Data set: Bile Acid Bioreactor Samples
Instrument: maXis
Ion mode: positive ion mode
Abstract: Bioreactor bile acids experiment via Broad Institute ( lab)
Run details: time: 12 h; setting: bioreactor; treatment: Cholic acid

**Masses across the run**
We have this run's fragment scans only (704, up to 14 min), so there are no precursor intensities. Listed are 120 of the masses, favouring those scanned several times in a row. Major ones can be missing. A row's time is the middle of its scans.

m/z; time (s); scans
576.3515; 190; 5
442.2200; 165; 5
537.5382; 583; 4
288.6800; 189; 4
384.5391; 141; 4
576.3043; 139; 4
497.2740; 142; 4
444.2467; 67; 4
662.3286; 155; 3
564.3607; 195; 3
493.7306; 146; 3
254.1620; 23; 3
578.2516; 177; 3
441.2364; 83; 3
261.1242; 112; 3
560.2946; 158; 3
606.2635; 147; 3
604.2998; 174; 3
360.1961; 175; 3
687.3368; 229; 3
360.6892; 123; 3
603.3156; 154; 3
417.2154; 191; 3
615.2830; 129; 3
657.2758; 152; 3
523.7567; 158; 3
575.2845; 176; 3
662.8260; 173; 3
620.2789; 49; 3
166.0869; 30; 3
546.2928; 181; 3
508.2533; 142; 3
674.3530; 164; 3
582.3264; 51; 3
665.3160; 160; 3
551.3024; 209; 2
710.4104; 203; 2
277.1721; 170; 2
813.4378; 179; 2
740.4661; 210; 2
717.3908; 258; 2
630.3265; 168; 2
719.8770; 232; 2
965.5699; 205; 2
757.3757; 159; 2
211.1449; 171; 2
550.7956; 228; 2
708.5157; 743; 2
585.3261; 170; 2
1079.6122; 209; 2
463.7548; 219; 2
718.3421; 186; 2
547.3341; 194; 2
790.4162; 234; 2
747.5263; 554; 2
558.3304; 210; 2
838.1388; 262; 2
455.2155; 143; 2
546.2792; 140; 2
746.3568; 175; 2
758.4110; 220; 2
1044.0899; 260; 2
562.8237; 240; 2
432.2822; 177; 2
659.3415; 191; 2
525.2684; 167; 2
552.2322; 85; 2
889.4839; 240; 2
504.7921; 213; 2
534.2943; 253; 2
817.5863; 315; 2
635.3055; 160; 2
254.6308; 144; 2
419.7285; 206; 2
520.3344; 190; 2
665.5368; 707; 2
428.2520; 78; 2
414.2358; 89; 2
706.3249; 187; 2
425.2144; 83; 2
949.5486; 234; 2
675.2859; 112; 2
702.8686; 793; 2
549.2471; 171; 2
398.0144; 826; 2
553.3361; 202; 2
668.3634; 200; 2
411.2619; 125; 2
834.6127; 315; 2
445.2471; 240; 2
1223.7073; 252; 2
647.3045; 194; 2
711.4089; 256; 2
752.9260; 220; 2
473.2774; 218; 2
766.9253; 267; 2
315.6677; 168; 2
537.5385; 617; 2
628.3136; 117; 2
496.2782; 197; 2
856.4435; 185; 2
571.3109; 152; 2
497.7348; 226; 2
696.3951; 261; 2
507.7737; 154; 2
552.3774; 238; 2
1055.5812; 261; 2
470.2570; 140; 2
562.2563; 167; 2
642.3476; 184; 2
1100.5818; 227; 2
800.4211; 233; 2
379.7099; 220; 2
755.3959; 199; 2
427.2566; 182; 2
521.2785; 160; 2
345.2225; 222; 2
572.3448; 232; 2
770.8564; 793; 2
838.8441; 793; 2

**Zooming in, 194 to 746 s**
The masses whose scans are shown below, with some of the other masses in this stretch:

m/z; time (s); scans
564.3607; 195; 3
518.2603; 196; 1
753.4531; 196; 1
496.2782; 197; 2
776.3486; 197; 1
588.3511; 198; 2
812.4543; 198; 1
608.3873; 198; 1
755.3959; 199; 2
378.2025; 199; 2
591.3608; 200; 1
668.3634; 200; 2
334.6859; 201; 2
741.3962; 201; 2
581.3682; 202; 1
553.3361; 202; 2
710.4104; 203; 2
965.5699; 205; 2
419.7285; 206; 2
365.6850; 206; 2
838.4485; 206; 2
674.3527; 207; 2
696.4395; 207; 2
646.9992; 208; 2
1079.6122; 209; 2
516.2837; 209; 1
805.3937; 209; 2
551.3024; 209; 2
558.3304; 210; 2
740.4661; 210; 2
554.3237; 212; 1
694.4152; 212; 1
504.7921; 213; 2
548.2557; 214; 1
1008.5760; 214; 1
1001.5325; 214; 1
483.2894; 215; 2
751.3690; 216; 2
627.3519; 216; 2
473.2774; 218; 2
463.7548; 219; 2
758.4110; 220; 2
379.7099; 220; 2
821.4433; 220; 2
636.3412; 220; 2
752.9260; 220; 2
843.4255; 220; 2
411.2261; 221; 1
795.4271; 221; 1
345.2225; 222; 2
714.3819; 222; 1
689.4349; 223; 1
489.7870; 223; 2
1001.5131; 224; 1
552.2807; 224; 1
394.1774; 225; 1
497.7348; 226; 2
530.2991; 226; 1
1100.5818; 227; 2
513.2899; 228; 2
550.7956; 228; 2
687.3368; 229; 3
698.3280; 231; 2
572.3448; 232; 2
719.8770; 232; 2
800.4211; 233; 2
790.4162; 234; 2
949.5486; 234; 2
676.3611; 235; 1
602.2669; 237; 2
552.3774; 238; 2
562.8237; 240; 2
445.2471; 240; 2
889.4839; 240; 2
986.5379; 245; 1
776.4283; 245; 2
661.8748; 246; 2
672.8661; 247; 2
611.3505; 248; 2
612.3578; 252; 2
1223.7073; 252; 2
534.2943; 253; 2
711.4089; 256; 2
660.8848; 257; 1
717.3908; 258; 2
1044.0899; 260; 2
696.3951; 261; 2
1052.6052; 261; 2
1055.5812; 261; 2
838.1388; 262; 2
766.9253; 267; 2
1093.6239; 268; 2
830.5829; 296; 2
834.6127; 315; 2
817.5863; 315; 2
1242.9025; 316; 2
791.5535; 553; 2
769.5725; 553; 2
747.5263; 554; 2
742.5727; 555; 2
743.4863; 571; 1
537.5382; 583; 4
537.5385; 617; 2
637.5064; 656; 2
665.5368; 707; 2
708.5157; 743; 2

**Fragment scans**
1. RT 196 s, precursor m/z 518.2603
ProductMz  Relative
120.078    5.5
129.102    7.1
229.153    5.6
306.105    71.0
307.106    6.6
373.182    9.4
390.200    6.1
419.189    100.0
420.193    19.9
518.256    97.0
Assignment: Ion C23H37N5NaO7+, likely [M+Na]+ of C23H37N5O7; structure open. This scan alone may not settle the call.
Peak formulas, by exact mass:
m/z 129.102 C6H13N2O+
m/z 373.182 C17H26N4NaO4+ loss of C6H11NO3
m/z 518.256 C23H37N5NaO7+ precursor

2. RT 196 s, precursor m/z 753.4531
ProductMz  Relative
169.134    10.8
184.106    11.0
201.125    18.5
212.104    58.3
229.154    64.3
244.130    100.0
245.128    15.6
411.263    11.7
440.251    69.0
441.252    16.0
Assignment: Ion C35H61N8O10+, likely [M+H]+ of C35H60N8O10; structure open.
Peak formulas, by exact mass:
m/z 169.134 C9H17N2O+
m/z 201.125 C9H17N2O3+
m/z 212.104 C9H14N3O3+

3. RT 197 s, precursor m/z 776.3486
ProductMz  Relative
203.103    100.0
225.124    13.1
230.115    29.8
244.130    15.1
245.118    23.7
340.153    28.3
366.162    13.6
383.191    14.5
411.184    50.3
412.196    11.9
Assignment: Ion C35H50N7O13+, likely [M+H]+ of C35H49N7O13; structure open. This scan alone may not settle the call.
Peak formulas, by exact mass:
m/z 225.124 C11H17N2O3+

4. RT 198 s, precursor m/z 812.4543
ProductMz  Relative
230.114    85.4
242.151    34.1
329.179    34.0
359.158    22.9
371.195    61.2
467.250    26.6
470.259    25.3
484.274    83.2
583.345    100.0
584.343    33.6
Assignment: Ion C36H62N9O12+, likely [M+H]+ of C36H61N9O12; structure open.
Peak formulas, by exact mass:
m/z 242.151 C11H20N3O3+

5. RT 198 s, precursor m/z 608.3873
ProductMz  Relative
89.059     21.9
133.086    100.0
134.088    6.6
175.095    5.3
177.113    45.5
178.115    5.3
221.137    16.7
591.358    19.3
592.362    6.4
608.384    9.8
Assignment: Level 3: C26H54O14 | [M+NH4]+ | HO-PEG13-OH or isomer | C(O)COCCOCCOCCOCCOCCOCCOCCOCCOCCOCCOCCOCCO.
Peak formulas, by exact mass:
m/z 89.059 C4H9O2+
m/z 133.086 C6H13O3+
m/z 177.113 C8H17O4+
m/z 221.137 C10H21O5+
m/z 608.384 C26H58NO14+ precursor

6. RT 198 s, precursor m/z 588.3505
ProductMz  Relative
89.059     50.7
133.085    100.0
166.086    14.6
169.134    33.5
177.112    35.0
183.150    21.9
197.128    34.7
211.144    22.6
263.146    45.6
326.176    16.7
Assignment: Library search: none. No confident formula. Small ions: 89.059 C4H9O2+. Often a marker: 89.059 (polyethylene glycol unit); isomers are possible.

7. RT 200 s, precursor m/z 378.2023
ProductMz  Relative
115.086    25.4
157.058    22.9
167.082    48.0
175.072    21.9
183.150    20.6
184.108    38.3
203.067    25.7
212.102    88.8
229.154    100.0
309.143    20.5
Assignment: Likely magnesium adduct ion: MgC18H30N2O5+.

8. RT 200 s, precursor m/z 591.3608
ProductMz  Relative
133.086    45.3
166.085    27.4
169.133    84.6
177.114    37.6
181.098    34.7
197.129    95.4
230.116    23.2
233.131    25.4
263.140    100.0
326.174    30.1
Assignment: Elutes with scan 5, and the two masses fit one molecule, C26H54O14, as [M+NH4]+ there and [M+H]+ here. Without that clue: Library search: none. No confident formula.

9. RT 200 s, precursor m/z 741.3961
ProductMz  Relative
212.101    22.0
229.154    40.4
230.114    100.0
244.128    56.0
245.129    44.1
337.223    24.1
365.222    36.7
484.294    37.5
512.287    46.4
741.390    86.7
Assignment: Tentative composition C36H53N8O9+.
Ranked candidates for C36H52N8O9 [M+H]+:
CCC(C)C(NC(=O)C1CCCN1C(=O)CNC(=O)C1CCCN1C(=O)C(N)Cc1ccccc1)C(=O)N1CCCC1C(=O)NC(CC(N)=O)C(=O)O (0.31)
something else (0.69)

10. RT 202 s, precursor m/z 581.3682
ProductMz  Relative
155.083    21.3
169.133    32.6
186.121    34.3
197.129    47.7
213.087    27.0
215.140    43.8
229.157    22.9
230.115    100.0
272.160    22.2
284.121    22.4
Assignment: [M+H]+ of C28H48N6O7; a weak lead is CC(C)CC(NC(=O)C(NC(=O)C1CCCN1)C(C)C)C(=O)NCC(=O)N1CCCC1C(=O)NC(C(=O)O)C(C)C or something close to it.
Peak formulas, by exact mass:
m/z 155.083 C7H11N2O2+
m/z 169.133 C9H17N2O+
m/z 197.129 C10H17N2O2+
m/z 215.140 C10H19N2O3+
m/z 272.160 C12H22N3O4+
Ranked candidates for C28H48N6O7 [M+H]+:
CC(C)CC(NC(=O)C(NC(=O)C1CCCN1)C(C)C)C(=O)NCC(=O)N1CCCC1C(=O)NC(C(=O)O)C(C)C (0.41)
something else (0.59)

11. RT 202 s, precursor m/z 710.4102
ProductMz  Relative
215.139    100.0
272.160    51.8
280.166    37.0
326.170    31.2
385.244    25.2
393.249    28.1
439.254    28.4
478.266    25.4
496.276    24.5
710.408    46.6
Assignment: [M+H]+ of C33H55N7O10; a weak lead is CC(C)CC(NC(=O)C(NC(=O)C1CCCN1C(=O)C(N)CCC(=O)O)C(C)C)C(=O)NCC(=O)N1CCCC1C(=O)NC(C(=O)O)C(C)C or something close to it.
Peak formulas, by exact mass:
m/z 215.139 C10H19N2O3+
m/z 280.166 C14H22N3O3+
m/z 710.408 C33H56N7O10+ precursor

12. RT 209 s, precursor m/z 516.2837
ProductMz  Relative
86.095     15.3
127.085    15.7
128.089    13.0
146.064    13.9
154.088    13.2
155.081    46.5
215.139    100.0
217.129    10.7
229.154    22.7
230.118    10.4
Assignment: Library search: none. No confident formula. Small ions: 154.088 C8H12NO2+, 86.095 C5H12N+. Often a marker: 86.095 (leucine or isoleucine immonium); isomers are possible.

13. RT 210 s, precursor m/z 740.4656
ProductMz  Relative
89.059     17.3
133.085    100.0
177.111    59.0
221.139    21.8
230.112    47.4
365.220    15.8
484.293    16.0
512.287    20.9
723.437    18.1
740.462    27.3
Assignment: Tentatively HO-PEG16-OH, OCCOCCOCCOCCOCCOCCOCCOCCOCCOCCOCCOCCOCCOCCOCCOCCO (C32H66O17, [M+NH4]+).
Peak formulas, by exact mass:
m/z 89.059 C4H9O2+
m/z 133.085 C6H13O3+
m/z 177.111 C8H17O4+
m/z 221.139 C10H21O5+
m/z 723.437 C32H67O17+ loss of NH3
m/z 740.462 C32H70NO17+ precursor
Ranked candidates for C32H66O17 [M+NH4]+:
HO-PEG16-OH, OCCOCCOCCOCCOCCOCCOCCOCCOCCOCCOCCOCCOCCOCCOCCOCCO (0.64)
something else (0.36)

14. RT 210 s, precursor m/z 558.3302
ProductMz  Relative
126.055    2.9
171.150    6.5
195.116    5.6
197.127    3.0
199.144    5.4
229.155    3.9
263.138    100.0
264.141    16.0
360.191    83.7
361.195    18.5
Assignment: Likely CC(C)C(N)C(=O)NC(C(=O)N1CCCC1C(=O)N1CCCC1C(=O)NC(Cc1ccccc1)C(=O)O)C(C)C or a close isomer (C29H43N5O6, [M+H]+).
Peak formulas, by exact mass:
m/z 171.150 C9H19N2O+
m/z 195.116 C15H15+
m/z 199.144 C10H19N2O2+

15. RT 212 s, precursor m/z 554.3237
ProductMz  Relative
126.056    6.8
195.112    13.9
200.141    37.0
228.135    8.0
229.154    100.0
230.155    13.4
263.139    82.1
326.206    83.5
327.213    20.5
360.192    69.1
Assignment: Tentative composition C26H44N5O8+.
Peak formulas, by exact mass:
m/z 126.056 C6H8NO2+
m/z 195.112 C10H15N2O2+
m/z 200.141 C9H18N3O2+
m/z 228.135 C10H18N3O3+
m/z 229.154 C11H21N2O3+
m/z 263.139 C14H19N2O3+

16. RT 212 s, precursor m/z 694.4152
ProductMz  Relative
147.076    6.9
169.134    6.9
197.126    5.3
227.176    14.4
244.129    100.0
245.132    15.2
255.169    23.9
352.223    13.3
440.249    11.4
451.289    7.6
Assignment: Ion C33H56N7O9+, likely [M+H]+ of C33H55N7O9; structure open.
Peak formulas, by exact mass:
m/z 147.076 C5H11N2O3+
m/z 169.134 C9H17N2O+
m/z 197.126 C5H17N4O4+
m/z 227.176 C12H23N2O2+

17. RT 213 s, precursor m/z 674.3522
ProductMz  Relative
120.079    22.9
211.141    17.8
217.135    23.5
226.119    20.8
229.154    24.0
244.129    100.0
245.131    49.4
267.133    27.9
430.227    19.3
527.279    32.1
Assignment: [M+H]+ of C32H47N7O9; a weak lead is CC(C)C(NC(=O)C(CO)NC(=O)C(CCC(N)=O)NC(=O)C1CCCN1C(=O)C1CCCN1C(=O)C(N)Cc1ccccc1)C(=O)O or something close to it. This scan alone may not settle the call.
Peak formulas, by exact mass:
m/z 120.079 C8H10N+
m/z 211.141 C6H19N4O4+
m/z 217.135 C13H17N2O+
m/z 226.119 C10H16N3O3+
m/z 229.154 C11H21N2O3+

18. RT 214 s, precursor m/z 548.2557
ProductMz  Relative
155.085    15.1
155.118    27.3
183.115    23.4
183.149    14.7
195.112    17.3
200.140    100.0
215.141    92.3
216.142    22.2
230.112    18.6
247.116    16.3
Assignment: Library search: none. No confident formula.

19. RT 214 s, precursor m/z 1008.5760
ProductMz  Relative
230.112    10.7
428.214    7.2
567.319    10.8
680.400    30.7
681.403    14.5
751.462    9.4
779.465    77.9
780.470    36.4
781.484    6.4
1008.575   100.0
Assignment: [M+H]+ of C46H77N11O14; a weak lead is CCC(C)C(NC(=O)C(CCC(=O)O)NC(=O)C(CC(C)C)NC(=O)C(CCC(N)=O)NC(=O)C1CCCN1C(=O)C(N)C(C)C)C(=O)NC(C(=O)N1CCCC1C(=O)NC(CC(N)=O)C(=O)O)C(C)C or something close to it.
Ranked candidates for C46H77N11O14 [M+H]+:
CCC(C)C(NC(=O)C(CCC(=O)O)NC(=O)C(CC(C)C)NC(=O)C(CCC(N)=O)NC(=O)C1CCCN1C(=O)C(N)C(C)C)C(=O)NC(C(=O)N1CCCC1C(=O)NC(CC(N)=O)C(=O)O)C(C)C (0.41)
something else (0.59)

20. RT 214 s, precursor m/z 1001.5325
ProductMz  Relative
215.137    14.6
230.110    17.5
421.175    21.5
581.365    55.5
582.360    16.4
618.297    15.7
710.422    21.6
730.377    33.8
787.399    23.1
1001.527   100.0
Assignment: [M+H]+ of C47H72N10O14; a weak lead is CC(C)CC(NC(=O)C(NC(=O)C1CCCN1C(=O)C(CCC(=O)O)NC(=O)C(CCC(N)=O)NC(=O)C(N)Cc1ccc(O)cc1)C(C)C)C(=O)NCC(=O)N1CCCC1C(=O)NC(C(=O)O)C(C)C or something close to it. This scan alone may not settle the call.
Ranked candidates for C47H72N10O14 [M+H]+:
CC(C)CC(NC(=O)C(NC(=O)C1CCCN1C(=O)C(CCC(=O)O)NC(=O)C(CCC(N)=O)NC(=O)C(N)Cc1ccc(O)cc1)C(C)C)C(=O)NCC(=O)N1CCCC1C(=O)NC(C(=O)O)C(C)C (0.31)
something else (0.69)

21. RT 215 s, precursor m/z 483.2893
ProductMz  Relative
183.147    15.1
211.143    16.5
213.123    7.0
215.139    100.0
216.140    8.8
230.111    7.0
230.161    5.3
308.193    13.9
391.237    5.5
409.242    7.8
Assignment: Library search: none. Candidate ion formulas, none certain: C25H43N2O5S+, score 0.09.

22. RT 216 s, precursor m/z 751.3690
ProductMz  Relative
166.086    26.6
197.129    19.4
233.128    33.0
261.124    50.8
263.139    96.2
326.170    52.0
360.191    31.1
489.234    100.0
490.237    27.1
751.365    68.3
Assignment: Likely CC(C)C(NC(=O)C1CCCN1C(=O)C(N)Cc1ccc(O)cc1)C(=O)NC(CCC(=O)O)C(=O)N1CCCC1C(=O)NC(Cc1ccccc1)C(=O)O or a close isomer (C38H50N6O10, [M+H]+). Likely class: Carboxylic acids and derivatives.
Peak formulas, by exact mass:
m/z 166.086 C9H12NO2+
m/z 197.129 C10H17N2O2+
m/z 233.128 C13H17N2O2+
m/z 261.124 C14H17N2O3+
m/z 263.139 C14H19N2O3+
m/z 751.365 C38H51N6O10+ precursor

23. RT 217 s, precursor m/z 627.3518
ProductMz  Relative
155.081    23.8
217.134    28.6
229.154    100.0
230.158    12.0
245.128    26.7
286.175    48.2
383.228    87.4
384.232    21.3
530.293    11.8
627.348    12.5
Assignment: Likely Isoleucine, L-prolyl-phenylalanyl-prolylglycyl-prolyl-, CCC(C)C(NC(=O)C1CCCN1C(=O)CNC(=O)C1CCCN1C(=O)C(Cc1ccccc1)NC(=O)C1CCCN1)C(=O)O or a close isomer (C32H46N6O7, [M+H]+). Likely class: Polypeptides.
Peak formulas, by exact mass:
m/z 155.081 C7H11N2O2+
m/z 217.134 C13H17N2O+
m/z 229.154 C11H21N2O3+
m/z 245.128 C14H17N2O2+
m/z 530.293 C27H40N5O6+ loss of C5H7NO
m/z 627.348 C32H47N6O7+ precursor

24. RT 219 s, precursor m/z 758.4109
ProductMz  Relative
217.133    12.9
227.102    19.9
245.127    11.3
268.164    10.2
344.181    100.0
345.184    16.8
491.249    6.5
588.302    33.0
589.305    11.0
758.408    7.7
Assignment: Ion C37H56N7O10+, likely [M+H]+ of C37H55N7O10; structure open.
Peak formulas, by exact mass:
m/z 217.133 C13H17N2O+
m/z 245.127 C14H17N2O2+
m/z 758.408 C37H56N7O10+ precursor
Ranked candidates for C37H55N7O10 [M+H]+:
CC(NC(=O)C(N)C(C)C)C(=O)N1CCCC1C(=O)NC(Cc1ccccc1)C(=O)N1CCCC1C(=O)NC(CCC(=O)O)C(=O)NC(C(=O)O)C(C)C (in silico) (0.22)
something else (0.78)

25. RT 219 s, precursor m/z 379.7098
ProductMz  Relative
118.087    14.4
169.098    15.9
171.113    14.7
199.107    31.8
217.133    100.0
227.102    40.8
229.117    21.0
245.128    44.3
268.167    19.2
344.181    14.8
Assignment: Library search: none. No confident formula. Small ions: 118.087 C5H12NO2+.

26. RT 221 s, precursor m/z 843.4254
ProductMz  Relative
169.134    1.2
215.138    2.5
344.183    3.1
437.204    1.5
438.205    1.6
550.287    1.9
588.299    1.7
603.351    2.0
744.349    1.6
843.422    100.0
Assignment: Ion C38H60N8NaO12+, likely [M+Na]+ of C38H60N8O12; structure open. This ion alone may not settle the call.
Peak formulas, by exact mass:
m/z 169.134 C9H17N2O+
m/z 843.422 C38H60N8NaO12+ precursor

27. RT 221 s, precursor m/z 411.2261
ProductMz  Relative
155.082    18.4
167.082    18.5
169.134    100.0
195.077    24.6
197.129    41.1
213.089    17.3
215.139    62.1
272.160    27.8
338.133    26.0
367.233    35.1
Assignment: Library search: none. No confident formula. Losses from the precursor: CO2 to 367.233.

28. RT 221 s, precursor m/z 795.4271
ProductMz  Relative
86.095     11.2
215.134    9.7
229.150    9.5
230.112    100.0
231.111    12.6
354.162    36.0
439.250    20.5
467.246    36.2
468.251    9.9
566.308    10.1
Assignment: Ion C36H59N8O12+, likely [M+H]+ of C36H58N8O12; structure open.
Peak formulas, by exact mass:
m/z 86.095 C5H12N+
Ranked candidates for C36H58N8O12 [M+H]+:
CCC(C)C(NC(=O)C(CCC(=O)O)NC(=O)C(CC(C)C)NC(=O)C1CCC(=O)N1)C(=O)NC(C(=O)N1CCCC1C(=O)NC(CC(N)=O)C(=O)O)C(C)C (in silico) (0.08)
CCC(C)C(NC(=O)C1CCC(=O)N1)C(=O)NC(CCC(=O)O)C(=O)NC(C(=O)NC(C(=O)N1CCCC1C(=O)NC(CC(N)=O)C(=O)O)C(C)C)C(C)CC (in silico) (0.03)
something else (0.89)

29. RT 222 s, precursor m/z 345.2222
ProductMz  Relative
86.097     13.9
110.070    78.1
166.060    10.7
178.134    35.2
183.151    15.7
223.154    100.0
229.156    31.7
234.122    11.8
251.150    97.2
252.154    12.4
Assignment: Likely magnesium adduct ion: MgC13H34N2O5Na+.

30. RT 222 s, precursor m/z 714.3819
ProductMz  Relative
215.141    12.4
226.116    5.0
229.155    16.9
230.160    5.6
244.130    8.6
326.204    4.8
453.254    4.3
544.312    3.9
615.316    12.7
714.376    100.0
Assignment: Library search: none. No confident formula.

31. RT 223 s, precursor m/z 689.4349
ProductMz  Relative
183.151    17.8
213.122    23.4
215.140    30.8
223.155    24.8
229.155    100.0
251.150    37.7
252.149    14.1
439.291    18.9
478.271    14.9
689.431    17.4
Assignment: [M+H]+ of C34H56N8O7; a weak lead is CC(C)CC(N)C(=O)NC(Cc1cnc[nH]1)C(=O)NC(CC(C)C)C(=O)N1CCCC1C(=O)NC(CC(C)C)C(=O)N1CCCC1C(=O)O or something close to it.
Peak formulas, by exact mass:
m/z 215.140 C10H19N2O3+
m/z 229.155 C11H21N2O3+
m/z 252.149 C16H18N3+
m/z 689.431 C34H57N8O7+ precursor

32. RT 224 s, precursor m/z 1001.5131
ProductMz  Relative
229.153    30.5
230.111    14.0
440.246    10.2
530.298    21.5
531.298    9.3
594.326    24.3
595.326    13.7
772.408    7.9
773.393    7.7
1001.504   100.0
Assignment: Tentative composition C50H69N10O12+.
Ranked candidates for C50H68N10O12 [M+H]+:
CCC(C)C(NC(=O)C1CCCN1C(=O)CNC(=O)C1CCCN1C(=O)C(Cc1ccccc1)NC(=O)C1CCCN1C(=O)C(N)Cc1ccc(O)cc1)C(=O)N1CCCC1C(=O)NC(CC(N)=O)C(=O)O (0.19)
something else (0.81)

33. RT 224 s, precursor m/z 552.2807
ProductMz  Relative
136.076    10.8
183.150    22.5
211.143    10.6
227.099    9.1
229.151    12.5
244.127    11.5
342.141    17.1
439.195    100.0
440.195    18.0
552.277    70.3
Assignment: Ion C27H39N5NaO6+, likely [M+Na]+ of C27H39N5O6; structure open. This scan alone may not settle the call.
Peak formulas, by exact mass:
m/z 136.076 C8H10NO+
m/z 183.150 C10H19N2O+
m/z 229.151 C9H22N2NaO3+
m/z 552.277 C27H39N5NaO6+ precursor
Ranked candidates for C27H39N5O6 [M+Na]+:
CCC(C)C(NC(=O)C1CCCN1C(=O)C(Cc1ccccc1)NC(=O)C1CCCN1C(=O)CN)C(=O)O (0.39)
CC(C)CC(NC(=O)C1CCCN1C(=O)C(Cc1ccccc1)NC(=O)C1CCCN1C(=O)CN)C(=O)O (0.09)
something else (0.52)

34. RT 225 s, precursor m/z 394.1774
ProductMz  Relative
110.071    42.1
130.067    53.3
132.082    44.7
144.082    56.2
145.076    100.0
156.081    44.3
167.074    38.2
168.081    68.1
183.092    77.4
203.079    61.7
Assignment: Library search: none. Candidate ion formulas, none certain: C22H24N3O4+, score 0.33.

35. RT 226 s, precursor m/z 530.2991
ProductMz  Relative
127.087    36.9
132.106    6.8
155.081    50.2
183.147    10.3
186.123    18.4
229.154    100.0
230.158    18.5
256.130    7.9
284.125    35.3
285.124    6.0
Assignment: Comes out with scan 33, and together they fit one molecule, C27H39N5O6, as [M+Na]+ there and [M+H]+ here. [M+H]+ of C27H39N5O6; a weak lead is CCC(C)C(NC(=O)C1CCCN1C(=O)C(Cc1ccccc1)NC(=O)C1CCCN1C(=O)CN)C(=O)O or something close to it.
Peak formulas, by exact mass:
m/z 127.087 C6H11N2O+
m/z 155.081 C7H11N2O2+
m/z 186.123 C8H16N3O2+
m/z 229.154 C11H21N2O3+
Ranked candidates for C27H39N5O6 [M+H]+:
CCC(C)C(NC(=O)C1CCCN1C(=O)C(Cc1ccccc1)NC(=O)C1CCCN1C(=O)CN)C(=O)O (0.29)
CC(C)CC(NC(=O)C1CCCN1C(=O)C(Cc1ccccc1)NC(=O)C1CCCN1C(=O)CN)C(=O)O (0.17)
something else (0.54)

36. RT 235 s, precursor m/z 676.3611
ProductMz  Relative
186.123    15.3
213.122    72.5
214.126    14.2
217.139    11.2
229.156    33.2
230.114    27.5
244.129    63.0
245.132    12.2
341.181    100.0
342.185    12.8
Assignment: Tentative composition C35H51N5NaO7+. This ion alone may not settle the call.

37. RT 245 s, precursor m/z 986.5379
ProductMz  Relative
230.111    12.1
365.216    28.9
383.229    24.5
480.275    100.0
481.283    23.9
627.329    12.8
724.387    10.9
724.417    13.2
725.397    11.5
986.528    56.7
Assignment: Tentative composition C51H72N9O11+.
Ranked candidates for C51H71N9O11 [M+H]+:
CCC(C)C(NC(=O)C1CCCN1C(=O)CNC(=O)C1CCCN1C(=O)C(Cc1ccccc1)NC(=O)C1CCCN1C(=O)C(Cc1ccc(O)cc1)NC(=O)C(N)C(C)C)C(=O)N1CCCC1C(=O)O (0.14)
something else (0.86)

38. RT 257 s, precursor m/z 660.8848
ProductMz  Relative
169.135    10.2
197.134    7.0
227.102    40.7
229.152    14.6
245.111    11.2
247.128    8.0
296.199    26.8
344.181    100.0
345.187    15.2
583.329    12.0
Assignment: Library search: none. No confident formula. Small ions: 169.135 C9H17N2O+.

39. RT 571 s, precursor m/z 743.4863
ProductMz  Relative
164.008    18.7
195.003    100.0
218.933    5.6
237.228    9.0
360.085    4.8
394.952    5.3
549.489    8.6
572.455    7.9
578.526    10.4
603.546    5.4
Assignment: Tentative composition C38H73NaO10P+.
Peak formulas, by exact mass:
m/z 195.003 C3H9NaO6P+

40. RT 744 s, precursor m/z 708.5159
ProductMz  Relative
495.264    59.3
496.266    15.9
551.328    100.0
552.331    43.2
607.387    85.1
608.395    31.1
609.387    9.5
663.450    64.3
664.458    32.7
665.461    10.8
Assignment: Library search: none. Candidate ion formulas, none certain: C37H75NO9P+, score 0.23.

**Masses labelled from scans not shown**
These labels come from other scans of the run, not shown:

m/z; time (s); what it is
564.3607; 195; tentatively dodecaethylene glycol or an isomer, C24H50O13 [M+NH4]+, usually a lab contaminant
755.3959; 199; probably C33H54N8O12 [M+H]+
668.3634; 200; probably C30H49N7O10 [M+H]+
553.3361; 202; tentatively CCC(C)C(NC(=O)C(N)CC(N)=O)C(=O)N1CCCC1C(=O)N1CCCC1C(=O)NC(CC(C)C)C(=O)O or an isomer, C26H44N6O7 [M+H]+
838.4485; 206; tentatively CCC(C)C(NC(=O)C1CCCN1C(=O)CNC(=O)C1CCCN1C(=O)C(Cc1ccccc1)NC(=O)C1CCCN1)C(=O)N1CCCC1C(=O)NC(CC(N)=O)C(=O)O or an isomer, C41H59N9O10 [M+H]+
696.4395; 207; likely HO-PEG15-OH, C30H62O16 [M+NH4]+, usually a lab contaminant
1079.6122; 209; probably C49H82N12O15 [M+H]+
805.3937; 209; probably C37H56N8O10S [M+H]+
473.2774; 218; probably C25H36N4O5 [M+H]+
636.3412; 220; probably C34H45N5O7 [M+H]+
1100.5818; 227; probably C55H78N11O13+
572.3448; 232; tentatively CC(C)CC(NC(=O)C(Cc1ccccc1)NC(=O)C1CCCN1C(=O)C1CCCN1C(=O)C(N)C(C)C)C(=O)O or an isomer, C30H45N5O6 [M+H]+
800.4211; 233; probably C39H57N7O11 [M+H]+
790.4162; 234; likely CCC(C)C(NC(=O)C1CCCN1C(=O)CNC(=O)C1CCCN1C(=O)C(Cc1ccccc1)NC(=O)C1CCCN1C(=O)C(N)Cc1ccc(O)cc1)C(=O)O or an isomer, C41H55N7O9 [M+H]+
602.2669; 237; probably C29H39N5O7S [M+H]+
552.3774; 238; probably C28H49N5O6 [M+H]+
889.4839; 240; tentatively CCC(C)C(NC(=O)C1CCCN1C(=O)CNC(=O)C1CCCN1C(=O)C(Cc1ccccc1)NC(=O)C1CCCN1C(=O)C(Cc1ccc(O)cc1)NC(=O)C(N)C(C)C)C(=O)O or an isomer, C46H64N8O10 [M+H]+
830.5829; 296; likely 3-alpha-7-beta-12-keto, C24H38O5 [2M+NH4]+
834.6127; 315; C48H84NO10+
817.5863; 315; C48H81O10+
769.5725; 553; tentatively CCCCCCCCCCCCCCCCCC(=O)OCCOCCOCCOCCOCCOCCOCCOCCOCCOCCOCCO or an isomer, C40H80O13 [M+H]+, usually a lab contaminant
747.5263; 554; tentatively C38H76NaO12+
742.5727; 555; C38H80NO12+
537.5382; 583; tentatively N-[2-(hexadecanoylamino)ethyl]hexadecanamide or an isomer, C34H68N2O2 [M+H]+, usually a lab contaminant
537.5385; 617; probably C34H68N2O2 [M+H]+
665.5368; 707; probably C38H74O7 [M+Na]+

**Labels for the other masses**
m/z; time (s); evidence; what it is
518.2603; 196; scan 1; probably C23H37N5O7 [M+Na]+
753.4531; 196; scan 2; probably C35H60N8O10 [M+H]+
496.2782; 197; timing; probably [M+H]+ of the molecule that gives 518.2603 (C23H37N5O7)
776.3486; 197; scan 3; probably C35H49N7O13 [M+H]+
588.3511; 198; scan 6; no label
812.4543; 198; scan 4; probably C36H61N9O12 [M+H]+
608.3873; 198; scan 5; tentatively HO-PEG13-OH or an isomer, C26H54O14 [M+NH4]+, usually a lab contaminant
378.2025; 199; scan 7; probably a magnesium adduct ion
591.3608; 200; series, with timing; probably [M+H]+ of the molecule that gives 608.3873 (tentatively HO-PEG13-OH or an isomer), usually a lab contaminant
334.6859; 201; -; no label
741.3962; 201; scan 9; tentatively C36H53N8O9+
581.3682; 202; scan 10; tentatively CC(C)CC(NC(=O)C(NC(=O)C1CCCN1)C(C)C)C(=O)NCC(=O)N1CCCC1C(=O)NC(C(=O)O)C(C)C or an isomer, C28H48N6O7 [M+H]+
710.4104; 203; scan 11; tentatively CC(C)CC(NC(=O)C(NC(=O)C1CCCN1C(=O)C(N)CCC(=O)O)C(C)C)C(=O)NCC(=O)N1CCCC1C(=O)NC(C(=O)O)C(C)C or an isomer, C33H55N7O10 [M+H]+
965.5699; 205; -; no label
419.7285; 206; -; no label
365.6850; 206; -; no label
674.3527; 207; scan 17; tentatively CC(C)C(NC(=O)C(CO)NC(=O)C(CCC(N)=O)NC(=O)C1CCCN1C(=O)C1CCCN1C(=O)C(N)Cc1ccccc1)C(=O)O or an isomer, C32H47N7O9 [M+H]+
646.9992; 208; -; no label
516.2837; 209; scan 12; no label
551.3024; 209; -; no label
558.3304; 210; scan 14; likely CC(C)C(N)C(=O)NC(C(=O)N1CCCC1C(=O)N1CCCC1C(=O)NC(Cc1ccccc1)C(=O)O)C(C)C or an isomer, C29H43N5O6 [M+H]+
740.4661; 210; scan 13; tentatively HO-PEG16-OH, C32H66O17 [M+NH4]+, usually a lab contaminant
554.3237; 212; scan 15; tentatively C26H44N5O8+
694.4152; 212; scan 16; probably C33H55N7O9 [M+H]+
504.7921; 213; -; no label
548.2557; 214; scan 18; no label
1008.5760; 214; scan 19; tentatively CCC(C)C(NC(=O)C(CCC(=O)O)NC(=O)C(CC(C)C)NC(=O)C(CCC(N)=O)NC(=O)C1CCCN1C(=O)C(N)C(C)C)C(=O)NC(C(=O)N1CCCC1C(=O)NC(CC(N)=O)C(=O)O)C(C)C or an isomer, C46H77N11O14 [M+H]+
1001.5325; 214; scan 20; tentatively CC(C)CC(NC(=O)C(NC(=O)C1CCCN1C(=O)C(CCC(=O)O)NC(=O)C(CCC(N)=O)NC(=O)C(N)Cc1ccc(O)cc1)C(C)C)C(=O)NCC(=O)N1CCCC1C(=O)NC(C(=O)O)C(C)C or an isomer, C47H72N10O14 [M+H]+
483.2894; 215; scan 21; no label
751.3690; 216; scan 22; likely CC(C)C(NC(=O)C1CCCN1C(=O)C(N)Cc1ccc(O)cc1)C(=O)NC(CCC(=O)O)C(=O)N1CCCC1C(=O)NC(Cc1ccccc1)C(=O)O or an isomer, C38H50N6O10 [M+H]+
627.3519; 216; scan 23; likely Isoleucine, L-prolyl-phenylalanyl-prolylglycyl-prolyl- or an isomer, C32H46N6O7 [M+H]+
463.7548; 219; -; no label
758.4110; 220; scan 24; probably C37H55N7O10 [M+H]+
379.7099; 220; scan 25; no label
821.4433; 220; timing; probably [M+H]+ of the molecule that gives 843.4255 (C38H60N8O12)
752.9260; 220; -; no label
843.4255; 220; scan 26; probably C38H60N8O12 [M+Na]+
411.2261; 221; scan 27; no label
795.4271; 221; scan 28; probably C36H58N8O12 [M+H]+
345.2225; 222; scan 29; probably a magnesium adduct ion
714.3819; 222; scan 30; no label
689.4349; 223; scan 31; tentatively CC(C)CC(N)C(=O)NC(Cc1cnc[nH]1)C(=O)NC(CC(C)C)C(=O)N1CCCC1C(=O)NC(CC(C)C)C(=O)N1CCCC1C(=O)O or an isomer, C34H56N8O7 [M+H]+
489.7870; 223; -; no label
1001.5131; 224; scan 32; tentatively C50H69N10O12+
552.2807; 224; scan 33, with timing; probably [M+Na]+ of the molecule that gives 530.2991 (C27H39N5O6)
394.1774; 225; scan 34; no label
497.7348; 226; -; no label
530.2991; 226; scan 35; tentatively CCC(C)C(NC(=O)C1CCCN1C(=O)C(Cc1ccccc1)NC(=O)C1CCCN1C(=O)CN)C(=O)O or an isomer, C27H39N5O6 [M+H]+
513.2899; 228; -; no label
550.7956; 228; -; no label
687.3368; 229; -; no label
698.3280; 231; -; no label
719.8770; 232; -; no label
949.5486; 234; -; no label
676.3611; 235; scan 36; tentatively C35H51N5NaO7+
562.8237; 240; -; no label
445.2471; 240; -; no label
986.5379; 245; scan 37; tentatively C51H72N9O11+
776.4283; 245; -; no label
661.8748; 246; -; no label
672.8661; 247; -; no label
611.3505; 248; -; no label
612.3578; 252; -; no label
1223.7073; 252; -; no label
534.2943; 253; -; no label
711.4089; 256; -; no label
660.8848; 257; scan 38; no label
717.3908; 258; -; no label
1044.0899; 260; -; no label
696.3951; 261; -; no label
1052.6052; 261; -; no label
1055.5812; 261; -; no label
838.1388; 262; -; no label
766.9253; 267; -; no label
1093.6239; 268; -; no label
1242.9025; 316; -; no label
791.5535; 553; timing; probably [M+Na]+ of the molecule that gives 769.5725 (C40H80O13), usually a lab contaminant
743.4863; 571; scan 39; tentatively C38H73NaO10P+
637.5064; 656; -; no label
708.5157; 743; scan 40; no label

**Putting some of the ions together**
- At 196 s, 2 masses probably come from one molecule, C23H37N5O7: 518.2603 [M+Na]+ and 496.2782 [M+H]+.
- At 198 s, 2 masses probably come from one molecule, tentatively HO-PEG13-OH or an isomer (C26H54O14), usually a lab contaminant: 608.3873 [M+NH4]+ and 591.3608 [M+H]+.
- At 220 s, 2 masses probably come from one molecule, C38H60N8O12: 843.4255 [M+Na]+ and 821.4433 [M+H]+.
- At 226 s, 2 masses probably come from one molecule, tentatively CCC(C)C(NC(=O)C1CCCN1C(=O)C(Cc1ccccc1)NC(=O)C1CCCN1C(=O)CN)C(=O)O or an isomer (C27H39N5O6): 530.2991 [M+H]+ and 552.2807 [M+Na]+.
- At 553 s, 2 masses probably come from one molecule, tentatively CCCCCCCCCCCCCCCCCC(=O)OCCOCCOCCOCCOCCOCCOCCOCCOCCOCCOCCO or an isomer (C40H80O13), usually a lab contaminant: 769.5725 [M+H]+ and 791.5535 [M+Na]+.